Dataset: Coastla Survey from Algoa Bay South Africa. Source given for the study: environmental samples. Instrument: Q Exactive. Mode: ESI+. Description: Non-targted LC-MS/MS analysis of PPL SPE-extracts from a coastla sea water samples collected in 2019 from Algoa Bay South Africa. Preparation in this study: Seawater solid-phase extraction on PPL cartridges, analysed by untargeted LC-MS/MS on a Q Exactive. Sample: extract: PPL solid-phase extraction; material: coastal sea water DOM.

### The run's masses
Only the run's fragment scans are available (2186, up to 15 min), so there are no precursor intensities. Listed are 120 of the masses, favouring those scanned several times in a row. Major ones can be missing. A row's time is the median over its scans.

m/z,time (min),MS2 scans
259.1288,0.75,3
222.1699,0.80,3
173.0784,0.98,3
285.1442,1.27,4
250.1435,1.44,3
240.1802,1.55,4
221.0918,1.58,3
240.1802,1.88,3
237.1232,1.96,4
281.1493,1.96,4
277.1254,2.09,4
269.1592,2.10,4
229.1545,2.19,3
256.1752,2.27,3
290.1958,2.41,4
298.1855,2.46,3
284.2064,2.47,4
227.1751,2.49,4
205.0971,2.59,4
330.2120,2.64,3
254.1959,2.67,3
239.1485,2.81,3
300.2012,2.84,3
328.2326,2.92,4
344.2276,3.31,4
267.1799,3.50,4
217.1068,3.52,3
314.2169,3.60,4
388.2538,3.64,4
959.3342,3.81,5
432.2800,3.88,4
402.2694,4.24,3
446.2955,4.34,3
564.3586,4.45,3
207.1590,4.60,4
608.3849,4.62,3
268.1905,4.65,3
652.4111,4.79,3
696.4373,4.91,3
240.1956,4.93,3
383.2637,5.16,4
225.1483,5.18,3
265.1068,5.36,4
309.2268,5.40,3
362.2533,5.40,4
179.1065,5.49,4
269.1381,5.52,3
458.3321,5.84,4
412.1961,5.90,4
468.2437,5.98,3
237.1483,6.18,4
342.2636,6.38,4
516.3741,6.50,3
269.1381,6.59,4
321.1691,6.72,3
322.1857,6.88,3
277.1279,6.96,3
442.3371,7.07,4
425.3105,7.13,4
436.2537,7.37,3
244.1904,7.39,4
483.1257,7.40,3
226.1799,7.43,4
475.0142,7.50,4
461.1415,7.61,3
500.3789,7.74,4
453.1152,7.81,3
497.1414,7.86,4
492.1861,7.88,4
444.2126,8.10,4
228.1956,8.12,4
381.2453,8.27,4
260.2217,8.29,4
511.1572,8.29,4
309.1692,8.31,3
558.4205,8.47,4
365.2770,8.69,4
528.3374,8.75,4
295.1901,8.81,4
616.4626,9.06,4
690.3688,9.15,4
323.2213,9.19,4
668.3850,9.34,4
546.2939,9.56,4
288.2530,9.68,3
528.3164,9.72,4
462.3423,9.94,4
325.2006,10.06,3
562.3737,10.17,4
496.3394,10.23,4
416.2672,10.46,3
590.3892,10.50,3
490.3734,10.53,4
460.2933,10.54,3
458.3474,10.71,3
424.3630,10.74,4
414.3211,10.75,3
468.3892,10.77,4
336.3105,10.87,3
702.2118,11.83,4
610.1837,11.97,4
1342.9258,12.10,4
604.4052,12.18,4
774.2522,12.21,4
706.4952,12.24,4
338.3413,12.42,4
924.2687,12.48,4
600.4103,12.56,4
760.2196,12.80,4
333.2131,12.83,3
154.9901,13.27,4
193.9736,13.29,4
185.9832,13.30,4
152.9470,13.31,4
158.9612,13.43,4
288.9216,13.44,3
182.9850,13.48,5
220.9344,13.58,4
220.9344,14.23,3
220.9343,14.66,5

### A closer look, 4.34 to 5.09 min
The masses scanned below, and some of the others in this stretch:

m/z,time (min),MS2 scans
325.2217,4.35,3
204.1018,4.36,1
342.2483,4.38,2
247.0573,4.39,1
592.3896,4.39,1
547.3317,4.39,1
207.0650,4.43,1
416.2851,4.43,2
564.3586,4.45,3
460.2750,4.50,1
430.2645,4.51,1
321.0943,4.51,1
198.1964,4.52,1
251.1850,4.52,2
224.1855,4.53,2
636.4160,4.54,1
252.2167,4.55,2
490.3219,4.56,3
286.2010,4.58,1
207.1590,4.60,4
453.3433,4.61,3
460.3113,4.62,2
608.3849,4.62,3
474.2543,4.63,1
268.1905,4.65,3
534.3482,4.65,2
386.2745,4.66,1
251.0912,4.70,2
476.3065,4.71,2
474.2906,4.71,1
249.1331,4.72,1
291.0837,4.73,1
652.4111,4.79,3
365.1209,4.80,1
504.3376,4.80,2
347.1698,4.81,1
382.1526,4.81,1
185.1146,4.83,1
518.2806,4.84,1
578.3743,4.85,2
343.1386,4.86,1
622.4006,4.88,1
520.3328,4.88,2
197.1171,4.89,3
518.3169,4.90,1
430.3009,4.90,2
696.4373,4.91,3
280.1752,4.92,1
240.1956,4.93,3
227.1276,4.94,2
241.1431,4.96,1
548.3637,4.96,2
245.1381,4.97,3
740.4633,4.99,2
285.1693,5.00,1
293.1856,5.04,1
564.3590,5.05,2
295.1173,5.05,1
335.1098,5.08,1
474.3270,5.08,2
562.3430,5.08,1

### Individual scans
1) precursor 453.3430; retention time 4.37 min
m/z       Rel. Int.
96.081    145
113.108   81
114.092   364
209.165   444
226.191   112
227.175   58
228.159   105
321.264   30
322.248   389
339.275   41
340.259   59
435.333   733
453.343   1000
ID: Composition C24H45N4O4+; not identified further. Confidence 0.99. Likely class: Lactams.
Peak assignments: 96.081: C6H10N+ | 113.108: C6H13N2+ | 114.092: C6H12NO+ | 209.165: C12H21N2O+ | 226.191: C12H24N3O+ | 227.175: C12H23N2O2+ | 228.159: C12H22NO3+ | 435.333: C24H43N4O3+ (loss of H2O) | 453.343: precursor

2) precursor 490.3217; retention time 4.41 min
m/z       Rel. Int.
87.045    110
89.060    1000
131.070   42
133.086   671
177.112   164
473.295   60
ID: Likely COCCOCCOCCOCCOCCOCCOCCOCCOCCOCCO (C21H44O11, [M+NH4]+). Confidence 0.73.
Peak assignments: 87.045: C4H7O2+ | 89.060: C4H9O2+ | 131.070: C6H11O3+ | 133.086: C6H13O3+ | 177.112: C8H17O4+
Candidates for C21H44O11 [M+NH4]+, with the chance of each: COCCOCCOCCOCCOCCOCCOCCOCCOCCOCCO, p=0.73 | other, p=0.27

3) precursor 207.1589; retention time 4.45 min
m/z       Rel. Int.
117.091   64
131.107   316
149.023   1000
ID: C10H23O4+; most likely C10H22O4 as [M+H]+. No structure assigned. Much of the strong signal is not assigned to this ion.

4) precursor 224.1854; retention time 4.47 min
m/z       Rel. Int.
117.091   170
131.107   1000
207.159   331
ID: Appears at about the same time as scan 3, and the two masses fit one molecule, C10H22O4, as [M+H]+ there and [M+NH4]+ here. That would make the ion C10H26NO4+.
Peak assignments: 117.091: C6H13O2+ | 131.107: C7H15O2+ | 207.159: C10H23O4+ (loss of NH3)
Candidates for C10H22O4 [M+NH4]+, with the chance of each: COCC(C)OCC(C)OCC(C)O, p=0.08 | 3-[3-(3-methoxypropoxy)propoxy]propan-1-ol, COCCCOCCCOCCCO, p=0.07 | 1-[1-(2-methoxypropoxy)propan-2-yloxy]propan-2-ol, COC(C)COCC(C)OCC(C)O, p=0.07 | 1-[2-(2-methoxypropoxy)propoxy]propan-2-ol, COC(C)COC(C)COCC(C)O, p=0.03 | other, p=0.75

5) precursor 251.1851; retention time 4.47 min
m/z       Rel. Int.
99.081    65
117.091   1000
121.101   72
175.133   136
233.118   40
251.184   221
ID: C12H27O5+; most likely C12H26O5 as [M+H]+. No structure assigned. Confidence 0.98.
Peak assignments: 99.081: C6H11O+ | 117.091: C6H13O2+ | 121.101: C9H13+ | 175.133: C9H19O3+ (loss of C3H8O2) | 251.184: precursor

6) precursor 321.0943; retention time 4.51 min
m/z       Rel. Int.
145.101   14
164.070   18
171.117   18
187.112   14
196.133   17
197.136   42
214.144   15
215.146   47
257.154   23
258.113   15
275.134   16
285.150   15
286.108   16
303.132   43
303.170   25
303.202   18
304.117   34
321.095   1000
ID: No formula scored well. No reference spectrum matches.

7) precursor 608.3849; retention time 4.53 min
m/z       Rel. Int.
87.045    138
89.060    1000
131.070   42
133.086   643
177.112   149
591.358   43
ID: Formula C26H54O14, ion [M+NH4]+. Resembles HO-PEG13-OH (OCCOCCOCCOCCOCCOCCOCCOCCOCCOCCOCCOCCOCCO) but not peak for peak; possibly an isomer.
Peak assignments: 87.045: C4H7O2+ | 89.060: C4H9O2+ | 133.086: C6H13O3+ | 177.112: C8H17O4+

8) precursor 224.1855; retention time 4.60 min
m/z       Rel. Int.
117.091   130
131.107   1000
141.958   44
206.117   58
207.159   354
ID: Appears at about the same time as scan 3, and together they fit one molecule, C10H22O4, as [M+H]+ there and [M+NH4]+ here. So this ion is probably C10H26NO4+.
Peak assignments: 117.091: C6H13O2+ | 131.107: C7H15O2+ | 207.159: C10H23O4+ (loss of NH3)
Candidates for C10H22O4 [M+NH4]+, with the chance of each: COCC(C)OCC(C)OCC(C)O, p=0.08 | 3-[3-(3-methoxypropoxy)propoxy]propan-1-ol, COCCCOCCCOCCCO, p=0.07 | 1-[1-(2-methoxypropoxy)propan-2-yloxy]propan-2-ol, COC(C)COCC(C)OCC(C)O, p=0.07 | 1-[2-(2-methoxypropoxy)propoxy]propan-2-ol, COC(C)COC(C)COCC(C)O, p=0.03 | other, p=0.75

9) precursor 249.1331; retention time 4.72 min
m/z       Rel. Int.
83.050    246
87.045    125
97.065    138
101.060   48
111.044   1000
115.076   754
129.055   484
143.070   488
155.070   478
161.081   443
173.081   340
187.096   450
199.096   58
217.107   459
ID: C11H21O6+; most likely C11H20O6 as [M+H]+. No structure assigned. Confidence 0.99.
Peak assignments: 83.050: C5H7O+ | 87.045: C4H7O2+ | 97.065: C6H9O+ | 101.060: C5H9O2+ | 111.044: C6H7O2+ | 115.076: C6H11O2+ | 129.055: C6H9O3+ | 143.070: C7H11O3+ | 155.070: C8H11O3+ | 161.081: C7H13O4+ (loss of C4H8O2) | 173.081: C8H13O4+ (loss of C3H8O2) | 187.096: C9H15O4+ (loss of C2H6O2) | 199.096: C10H15O4+ | 217.107: C10H17O5+ (loss of CH4O)
Candidates for C11H20O6 [M+H]+, with the chance of each: 6-O-[2-(2-hydroxyethoxy)ethyl] 1-O-methyl hexanedioate, COC(=O)CCCCC(=O)OCCOCCO (in silico), p=0.13 | O=C(O)CCCCCC(=O)OCCOCCO (in silico), p=0.04 | other, p=0.83

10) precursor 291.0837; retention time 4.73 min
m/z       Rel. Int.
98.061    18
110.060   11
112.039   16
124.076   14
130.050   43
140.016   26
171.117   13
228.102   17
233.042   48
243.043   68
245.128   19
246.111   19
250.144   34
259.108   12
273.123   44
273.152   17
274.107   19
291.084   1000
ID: By mass alone: 130.050 C5H8NO3+, 124.076 C7H10NO+, 112.039 C5H6NO2+, 110.060 C6H8NO+, 98.061 C5H8NO+. No formula scored well. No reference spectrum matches.

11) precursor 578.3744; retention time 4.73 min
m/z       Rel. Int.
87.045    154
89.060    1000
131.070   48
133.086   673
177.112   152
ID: C25H56NO13+; most likely C25H52O13 as [M+NH4]+. No structure assigned. Confidence 1.00. Likely class: Organooxygen compounds.
Peak assignments: 87.045: C4H7O2+ | 89.060: C4H9O2+ | 131.070: C6H11O3+ | 133.086: C6H13O3+ | 177.112: C8H17O4+

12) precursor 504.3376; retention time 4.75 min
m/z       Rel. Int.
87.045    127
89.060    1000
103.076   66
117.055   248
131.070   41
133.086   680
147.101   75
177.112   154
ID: C22H50NO11+; most likely C22H46O11 as [M+NH4]+. No structure assigned. Confidence 0.96.
Peak assignments: 87.045: C4H7O2+ | 89.060: C4H9O2+ | 103.076: C5H11O2+ | 117.055: C5H9O3+ | 131.070: C6H11O3+ | 133.086: C6H13O3+ | 147.101: C7H15O3+ | 177.112: C8H17O4+
Candidates for C22H46O11 [M+NH4]+, with the chance of each: CC(O)COC(C)COCCOCCOCCOCCOCCOCCOCCOCCO (in silico), p=0.09 | CC(CO)OCC(C)OCCOCCOCCOCCOCCOCCOCCOCCO (in silico), p=0.05 | other, p=0.86

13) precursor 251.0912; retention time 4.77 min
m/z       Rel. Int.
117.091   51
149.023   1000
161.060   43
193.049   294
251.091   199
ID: Composition C13H15O5+; not identified further. Confidence 0.99.
Peak assignments: 149.023: C8H5O3+ | 161.060: C10H9O2+ (loss of C3H6O3) | 193.049: C10H9O4+ (loss of C3H6O) | 251.091: precursor

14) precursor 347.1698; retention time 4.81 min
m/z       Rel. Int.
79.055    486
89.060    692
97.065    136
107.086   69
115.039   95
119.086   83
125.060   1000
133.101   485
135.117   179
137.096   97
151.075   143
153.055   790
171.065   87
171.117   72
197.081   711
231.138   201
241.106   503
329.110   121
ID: C16H27O8+; most likely C16H26O8 as [M+H]+. No structure assigned. Confidence 0.91.
Peak assignments: 79.055: C6H7+ | 89.060: C4H9O2+ | 97.065: C6H9O+ | 107.086: C8H11+ | 115.039: C5H7O3+ | 119.086: C9H11+ | 125.060: C7H9O2+ | 133.101: C10H13+ | 135.117: C10H15+ | 137.096: C9H13O+ | 151.075: C9H11O2+ | 153.055: C8H9O3+ | 171.065: C8H11O4+ | 171.117: C13H15+ | 197.081: C10H13O4+ | 231.138: C15H19O2+
Candidates for C16H26O8 [M+H]+, with the chance of each: CC(=CC=C(C)C(=O)OCCOCCO)C(=O)OCCOCCO (in silico), p=0.05 | O=C(OCCOCCO)C1CC=CCC1C(=O)OCCOCCO (in silico), p=0.05 | CC(=CC=C(C)C(=O)OCCOCCOCCOCCO)C(=O)O, p=0.04 | other, p=0.86

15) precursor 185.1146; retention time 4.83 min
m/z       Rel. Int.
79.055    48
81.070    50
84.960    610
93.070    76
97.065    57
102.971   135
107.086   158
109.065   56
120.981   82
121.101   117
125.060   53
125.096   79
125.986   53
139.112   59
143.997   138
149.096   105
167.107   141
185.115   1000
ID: By mass alone: 125.060 C7H9O2+, 109.065 C7H9O+. No formula scored well. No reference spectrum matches.

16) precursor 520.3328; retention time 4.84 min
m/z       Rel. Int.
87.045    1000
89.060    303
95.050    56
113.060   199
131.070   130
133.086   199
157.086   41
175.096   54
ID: Tentatively undecaethylene glycol, OCCOCCOCCOCCOCCOCCOCCOCCOCCOCCOCCO (C22H46O12, [M+NH4]+). Confidence 0.55.
Peak assignments: 87.045: C4H7O2+ | 89.060: C4H9O2+ | 95.050: C6H7O+ | 113.060: C6H9O2+ | 131.070: C6H11O3+ | 133.086: C6H13O3+ | 157.086: C8H13O3+ | 175.096: C8H15O4+
Candidates for C22H46O12 [M+NH4]+, with the chance of each: undecaethylene glycol, OCCOCCOCCOCCOCCOCCOCCOCCOCCOCCOCCO, p=0.55 | other, p=0.45

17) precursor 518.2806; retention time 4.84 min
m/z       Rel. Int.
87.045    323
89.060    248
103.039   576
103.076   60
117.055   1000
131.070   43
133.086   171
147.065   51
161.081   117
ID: Tentatively COC(=O)COCCOCCOCCOCCOCCOCCOCCOCCOCC(=O)O (C21H40O13, [M+NH4]+). Confidence 0.67.
Peak assignments: 87.045: C4H7O2+ | 89.060: C4H9O2+ | 103.039: C4H7O3+ | 103.076: C5H11O2+ | 117.055: C5H9O3+ | 131.070: C6H11O3+ | 133.086: C6H13O3+ | 147.065: C6H11O4+ | 161.081: C7H13O4+
Candidates for C21H40O13 [M+NH4]+, with the chance of each: COC(=O)COCCOCCOCCOCCOCCOCCOCCOCCOCC(=O)O, p=0.67 | other, p=0.33

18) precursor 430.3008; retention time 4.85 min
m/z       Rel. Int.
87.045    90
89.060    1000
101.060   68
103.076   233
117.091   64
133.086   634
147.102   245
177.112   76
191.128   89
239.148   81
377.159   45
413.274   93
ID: C19H44NO9+; most likely C19H40O9 as [M+NH4]+. No structure assigned. Confidence 0.97.
Peak assignments: 87.045: C4H7O2+ | 89.060: C4H9O2+ | 101.060: C5H9O2+ | 103.076: C5H11O2+ | 117.091: C6H13O2+ | 133.086: C6H13O3+ | 147.102: C7H15O3+ | 177.112: C8H17O4+ | 191.128: C9H19O4+ | 239.148: C10H23O6+ | 413.274: C19H41O9+ (loss of NH3)

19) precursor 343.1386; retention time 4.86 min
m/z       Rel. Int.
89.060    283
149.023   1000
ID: C16H23O8+; most likely C16H22O8 as [M+H]+. No structure assigned. Confidence 0.95.
Peak assignments: 89.060: C4H9O2+ | 149.023: C8H5O3+
Candidates for C16H22O8 [M+H]+, with the chance of each: bis[2-(2-hydroxyethoxy)ethyl] benzene-1,2-dicarboxylate, O=C(OCCOCCO)c1ccccc1C(=O)OCCOCCO, p=0.35 | other, p=0.65

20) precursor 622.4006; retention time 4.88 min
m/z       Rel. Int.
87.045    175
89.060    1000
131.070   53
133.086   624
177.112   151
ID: C27H60NO14+; most likely C27H56O14 as [M+NH4]+. No structure assigned. Confidence 0.95. Likely class: Organooxygen compounds.
Peak assignments: 87.045: C4H7O2+ | 89.060: C4H9O2+ | 131.070: C6H11O3+ | 133.086: C6H13O3+ | 177.112: C8H17O4+

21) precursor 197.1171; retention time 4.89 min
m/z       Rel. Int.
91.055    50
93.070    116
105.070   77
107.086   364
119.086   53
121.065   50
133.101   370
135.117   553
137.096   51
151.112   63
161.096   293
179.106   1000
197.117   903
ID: Loliolide, C11H16O3, [M+H]+, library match (level 2). SMILES CC1(C)CC(O)CC2(C)OC(=O)C=C12.
Peak assignments: 91.055: C7H7+ | 93.070: C7H9+ | 105.070: C8H9+ (loss of C3H8O3) | 107.086: C8H11+ (loss of C3H6O3) | 119.086: C9H11+ (loss of C2H6O3) | 121.065: C8H9O+ (loss of C3H8O2) | 133.101: C10H13+ (loss of CH2O2 + H2O) | 135.117: C10H15+ (loss of CH2O3) | 137.096: C9H13O+ (loss of C2H4O2) | 151.112: C10H15O+ (loss of CH2O2) | 161.096: C11H13O+ (loss of 2 H2O) | 179.106: C11H15O2+ (loss of H2O) | 197.117: precursor

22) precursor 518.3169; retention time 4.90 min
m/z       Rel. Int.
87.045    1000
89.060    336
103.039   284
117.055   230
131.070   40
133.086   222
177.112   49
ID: C22H48NO12+; most likely C22H44O12 as [M+NH4]+. No structure assigned. Confidence 0.97.
Peak assignments: 87.045: C4H7O2+ | 89.060: C4H9O2+ | 103.039: C4H7O3+ | 117.055: C5H9O3+ | 131.070: C6H11O3+ | 133.086: C6H13O3+ | 177.112: C8H17O4+
Candidates for C22H44O12 [M+NH4]+, with the chance of each: COC(=O)CCOCCOCCOCCOCCOCCOCCOCCOCCOCCO, p=0.25 | COCCOCCOCCOCCOCCOCCOCCOCCOCCOCC(=O)OC, p=0.07 | CCOC(=O)COCCOCCOCCOCCOCCOCCOCCOCCOCCO (in silico), p=0.04 | other, p=0.64

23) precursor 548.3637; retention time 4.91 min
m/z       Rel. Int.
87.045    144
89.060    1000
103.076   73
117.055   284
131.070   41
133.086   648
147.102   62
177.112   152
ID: C24H54NO12+; most likely C24H50O12 as [M+NH4]+. No structure assigned. Confidence 0.97.
Peak assignments: 87.045: C4H7O2+ | 89.060: C4H9O2+ | 103.076: C5H11O2+ | 117.055: C5H9O3+ | 131.070: C6H11O3+ | 133.086: C6H13O3+ | 147.102: C7H15O3+ | 177.112: C8H17O4+

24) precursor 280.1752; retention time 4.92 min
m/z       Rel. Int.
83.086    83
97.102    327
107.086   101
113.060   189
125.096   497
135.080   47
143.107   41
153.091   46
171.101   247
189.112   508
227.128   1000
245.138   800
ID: C12H26NO6+; most likely C12H22O6 as [M+NH4]+. No structure assigned. Confidence 0.98.
Peak assignments: 83.086: C6H11+ | 97.102: C7H13+ | 107.086: C8H11+ | 113.060: C6H9O2+ | 125.096: C8H13O+ | 135.080: C9H11O+ | 143.107: C8H15O2+ | 153.091: C9H13O2+ | 171.101: C9H15O3+ | 189.112: C9H17O4+ (loss of C3H9NO2) | 227.128: C12H19O4+ (loss of 2 H2O + NH3) | 245.138: C12H21O5+ (loss of H2O + NH3)

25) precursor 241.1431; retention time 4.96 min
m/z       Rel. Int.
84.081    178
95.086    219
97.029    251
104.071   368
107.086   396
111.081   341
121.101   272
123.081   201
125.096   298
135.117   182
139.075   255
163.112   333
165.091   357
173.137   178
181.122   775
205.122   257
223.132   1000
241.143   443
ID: Mass differences fit H2O to 223.132, 2 H2O to 205.122, C2H4O2 to 181.122, C6H10O4 to 95.086. By mass alone: 135.117 C10H15+, 125.096 C8H13O+, 123.081 C8H11O+, 121.101 C9H13+, 111.081 C7H11O+, 107.086 C8H11+, 104.071 C4H10NO2+, 97.029 C5H5O2+, 95.086 C7H11+, 84.081 C5H10N+. No formula scored well. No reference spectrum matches.

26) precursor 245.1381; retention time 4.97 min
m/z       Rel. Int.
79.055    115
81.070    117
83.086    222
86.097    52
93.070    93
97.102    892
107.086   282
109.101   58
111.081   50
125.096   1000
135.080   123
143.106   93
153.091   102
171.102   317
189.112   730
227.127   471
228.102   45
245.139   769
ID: Appears at about the same time as scan 24, and the two masses fit one molecule, C12H22O6, as [M+NH4]+ there and [M+H-H2O]+ here. The ion is then C12H21O5+.
Peak assignments: 79.055: C6H7+ | 81.070: C6H9+ | 83.086: C6H11+ | 93.070: C7H9+ | 97.102: C7H13+ | 107.086: C8H11+ | 109.101: C8H13+ | 111.081: C7H11O+ | 125.096: C8H13O+ | 135.080: C9H11O+ | 153.091: C9H13O2+ (loss of C3H8O3) | 171.102: C9H15O3+ (loss of C3H6O2) | 189.112: C9H17O4+ (loss of C3H4O) | 245.139: precursor

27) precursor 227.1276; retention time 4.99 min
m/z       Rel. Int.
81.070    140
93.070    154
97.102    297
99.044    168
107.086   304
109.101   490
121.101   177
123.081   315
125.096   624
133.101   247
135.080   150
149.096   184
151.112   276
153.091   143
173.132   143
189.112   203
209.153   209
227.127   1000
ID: Comes out with scan 24, and together they fit one molecule, C12H22O6, as [M+NH4]+ there and [M+H-2H2O]+ here. So this ion is probably C12H19O4+.
Peak assignments: 81.070: C6H9+ | 93.070: C7H9+ | 97.102: C7H13+ | 99.044: C5H7O2+ | 107.086: C8H11+ | 109.101: C8H13+ | 121.101: C9H13+ | 123.081: C8H11O+ | 125.096: C8H13O+ | 133.101: C10H13+ (loss of C2H6O4) | 135.080: C9H11O+ (loss of C3H8O3) | 149.096: C10H13O+ (loss of C2H6O3) | 151.112: C10H15O+ (loss of C2H4O3) | 153.091: C9H13O2+ (loss of C3H6O2) | 189.112: C9H17O4+ (loss of C3H2) | 227.127: precursor

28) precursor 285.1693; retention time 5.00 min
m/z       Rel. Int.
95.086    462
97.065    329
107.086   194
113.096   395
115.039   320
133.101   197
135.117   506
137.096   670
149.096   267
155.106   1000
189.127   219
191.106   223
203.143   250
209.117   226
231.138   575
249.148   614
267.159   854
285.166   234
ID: C15H25O5+; most likely C15H24O5 as [M+H]+. No structure assigned. Confidence 0.87.
Peak assignments: 95.086: C7H11+ | 97.065: C6H9O+ | 107.086: C8H11+ | 113.096: C7H13O+ | 115.039: C5H7O3+ | 133.101: C10H13+ | 135.117: C10H15+ | 137.096: C9H13O+ | 149.096: C10H13O+ | 155.106: C9H15O2+ | 189.127: C13H17O+ | 191.106: C12H15O2+ | 203.143: C14H19O+ | 209.117: C12H17O3+ (loss of C3H8O2) | 231.138: C15H19O2+ (loss of 3 H2O) | 267.159: C15H23O4+ (loss of H2O)

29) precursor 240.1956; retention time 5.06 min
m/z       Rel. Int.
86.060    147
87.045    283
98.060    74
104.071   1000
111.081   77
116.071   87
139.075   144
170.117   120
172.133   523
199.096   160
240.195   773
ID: C14H26NO2+; most likely C14H25NO2 as [M+H]+. No structure assigned. Confidence 0.90.
Peak assignments: 86.060: C4H8NO+ | 87.045: C4H7O2+ | 98.060: C5H8NO+ | 104.071: C4H10NO2+ | 111.081: C7H11O+ | 116.071: C5H10NO2+ | 139.075: C8H11O2+ | 170.117: C9H16NO2+ (loss of C5H10) | 172.133: C9H18NO2+ (loss of C5H8) | 240.195: precursor
Candidates for C14H25NO2 [M+H]+, with the chance of each: CC(C)=CCN(CC=C(C)C)CCCC(=O)O (in silico), p=0.11 | other, p=0.89

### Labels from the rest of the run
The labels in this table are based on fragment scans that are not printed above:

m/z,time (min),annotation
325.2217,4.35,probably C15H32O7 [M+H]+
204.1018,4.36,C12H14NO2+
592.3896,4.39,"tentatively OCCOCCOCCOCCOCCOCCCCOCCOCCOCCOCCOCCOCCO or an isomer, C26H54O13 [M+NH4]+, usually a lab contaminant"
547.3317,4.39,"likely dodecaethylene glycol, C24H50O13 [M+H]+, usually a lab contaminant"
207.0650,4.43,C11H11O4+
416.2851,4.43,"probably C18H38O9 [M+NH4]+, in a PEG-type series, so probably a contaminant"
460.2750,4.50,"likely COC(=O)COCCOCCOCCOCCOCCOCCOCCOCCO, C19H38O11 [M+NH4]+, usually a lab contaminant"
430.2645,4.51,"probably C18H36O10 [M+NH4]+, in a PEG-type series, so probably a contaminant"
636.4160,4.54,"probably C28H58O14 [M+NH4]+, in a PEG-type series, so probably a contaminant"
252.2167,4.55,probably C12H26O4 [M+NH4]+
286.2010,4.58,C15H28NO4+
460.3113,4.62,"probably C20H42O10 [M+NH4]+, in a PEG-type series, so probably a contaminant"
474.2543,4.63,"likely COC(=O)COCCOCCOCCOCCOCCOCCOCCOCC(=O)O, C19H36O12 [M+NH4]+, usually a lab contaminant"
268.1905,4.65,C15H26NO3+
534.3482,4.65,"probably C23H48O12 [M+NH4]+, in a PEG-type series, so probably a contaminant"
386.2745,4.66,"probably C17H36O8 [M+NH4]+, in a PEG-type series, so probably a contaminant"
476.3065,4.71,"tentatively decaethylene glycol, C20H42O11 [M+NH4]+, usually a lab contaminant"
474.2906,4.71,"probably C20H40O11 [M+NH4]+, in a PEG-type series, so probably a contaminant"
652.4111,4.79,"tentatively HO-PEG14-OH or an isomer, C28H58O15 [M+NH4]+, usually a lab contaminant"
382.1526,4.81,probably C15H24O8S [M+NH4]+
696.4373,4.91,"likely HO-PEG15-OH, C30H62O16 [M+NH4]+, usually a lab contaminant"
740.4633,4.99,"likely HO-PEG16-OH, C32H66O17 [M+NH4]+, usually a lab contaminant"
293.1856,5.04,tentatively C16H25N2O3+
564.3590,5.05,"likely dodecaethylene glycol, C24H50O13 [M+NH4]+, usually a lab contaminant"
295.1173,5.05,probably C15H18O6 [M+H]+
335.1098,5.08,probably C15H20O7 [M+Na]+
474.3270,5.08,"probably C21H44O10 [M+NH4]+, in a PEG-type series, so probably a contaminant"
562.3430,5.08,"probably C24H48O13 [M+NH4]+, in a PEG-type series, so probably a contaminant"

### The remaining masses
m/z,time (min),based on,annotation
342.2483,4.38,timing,probably [M+NH4]+ of the molecule that gives 325.2217 (C15H32O7)
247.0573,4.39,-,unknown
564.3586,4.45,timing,"probably [M+NH4]+ of the molecule that gives 547.3317 (likely dodecaethylene glycol), usually a lab contaminant"
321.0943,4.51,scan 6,unknown
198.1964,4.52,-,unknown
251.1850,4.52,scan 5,probably C12H26O5 [M+H]+
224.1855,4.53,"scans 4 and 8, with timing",probably [M+NH4]+ of the molecule that gives 207.1590 (C10H22O4)
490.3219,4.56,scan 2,"likely COCCOCCOCCOCCOCCOCCOCCOCCOCCOCCO, C21H44O11 [M+NH4]+, usually a lab contaminant"
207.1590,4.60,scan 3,probably C10H22O4 [M+H]+ (the spectrum may be mixed)
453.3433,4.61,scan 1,C24H45N4O4+
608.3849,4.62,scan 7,"tentatively HO-PEG13-OH or an isomer, C26H54O14 [M+NH4]+, usually a lab contaminant"
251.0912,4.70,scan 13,C13H15O5+
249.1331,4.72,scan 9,probably C11H20O6 [M+H]+
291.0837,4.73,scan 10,unknown
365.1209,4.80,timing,probably [M+Na]+ of the molecule that gives 343.1386 (C16H22O8)
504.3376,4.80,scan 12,"probably C22H46O11 [M+NH4]+, in a PEG-type series, so probably a contaminant"
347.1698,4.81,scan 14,probably C16H26O8 [M+H]+
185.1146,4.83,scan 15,unknown
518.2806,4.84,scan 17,"tentatively COC(=O)COCCOCCOCCOCCOCCOCCOCCOCCOCC(=O)O, C21H40O13 [M+NH4]+, usually a lab contaminant"
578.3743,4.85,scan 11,"probably C25H52O13 [M+NH4]+, in a PEG-type series, so probably a contaminant"
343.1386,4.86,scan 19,probably C16H22O8 [M+H]+
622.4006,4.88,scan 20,"probably C27H56O14 [M+NH4]+, in a PEG-type series, so probably a contaminant"
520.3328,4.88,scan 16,"tentatively undecaethylene glycol, C22H46O12 [M+NH4]+, usually a lab contaminant"
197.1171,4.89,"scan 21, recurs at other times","putatively Loliolide, C11H16O3 [M+H]+ (perhaps background, or a peak's tail)"
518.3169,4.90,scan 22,"probably C22H44O12 [M+NH4]+, in a PEG-type series, so probably a contaminant"
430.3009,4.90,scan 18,"probably C19H40O9 [M+NH4]+, in a PEG-type series, so probably a contaminant"
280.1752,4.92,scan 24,probably C12H22O6 [M+NH4]+
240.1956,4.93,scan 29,probably C14H25NO2 [M+H]+
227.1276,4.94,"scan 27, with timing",probably [M+H-H2O]+ of the molecule that gives 245.1381 (C12H20O5)
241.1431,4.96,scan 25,unknown
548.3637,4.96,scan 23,"probably C24H50O12 [M+NH4]+, in a PEG-type series, so probably a contaminant"
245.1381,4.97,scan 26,probably C12H20O5 [M+H]+
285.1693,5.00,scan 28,probably C15H24O5 [M+H]+

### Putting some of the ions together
- At 4.35 min, 2 masses probably come from one molecule, C15H32O7: 325.2217 [M+H]+ and 342.2483 [M+NH4]+.
- At 4.39 min, 2 masses probably come from one molecule, likely dodecaethylene glycol (C24H50O13), usually a lab contaminant: 547.3317 [M+H]+ and 564.3586 [M+NH4]+.
- At 4.60 min, 2 masses probably come from one molecule, C10H22O4: 207.1590 [M+H]+ and 224.1855 [M+NH4]+.
- At 4.86 min, 2 masses probably come from one molecule, C16H22O8: 343.1386 [M+H]+ and 365.1209 [M+Na]+.
- At 4.97 min, 2 masses probably come from one molecule, C12H20O5: 245.1381 [M+H]+ and 227.1276 [M+H-H2O]+.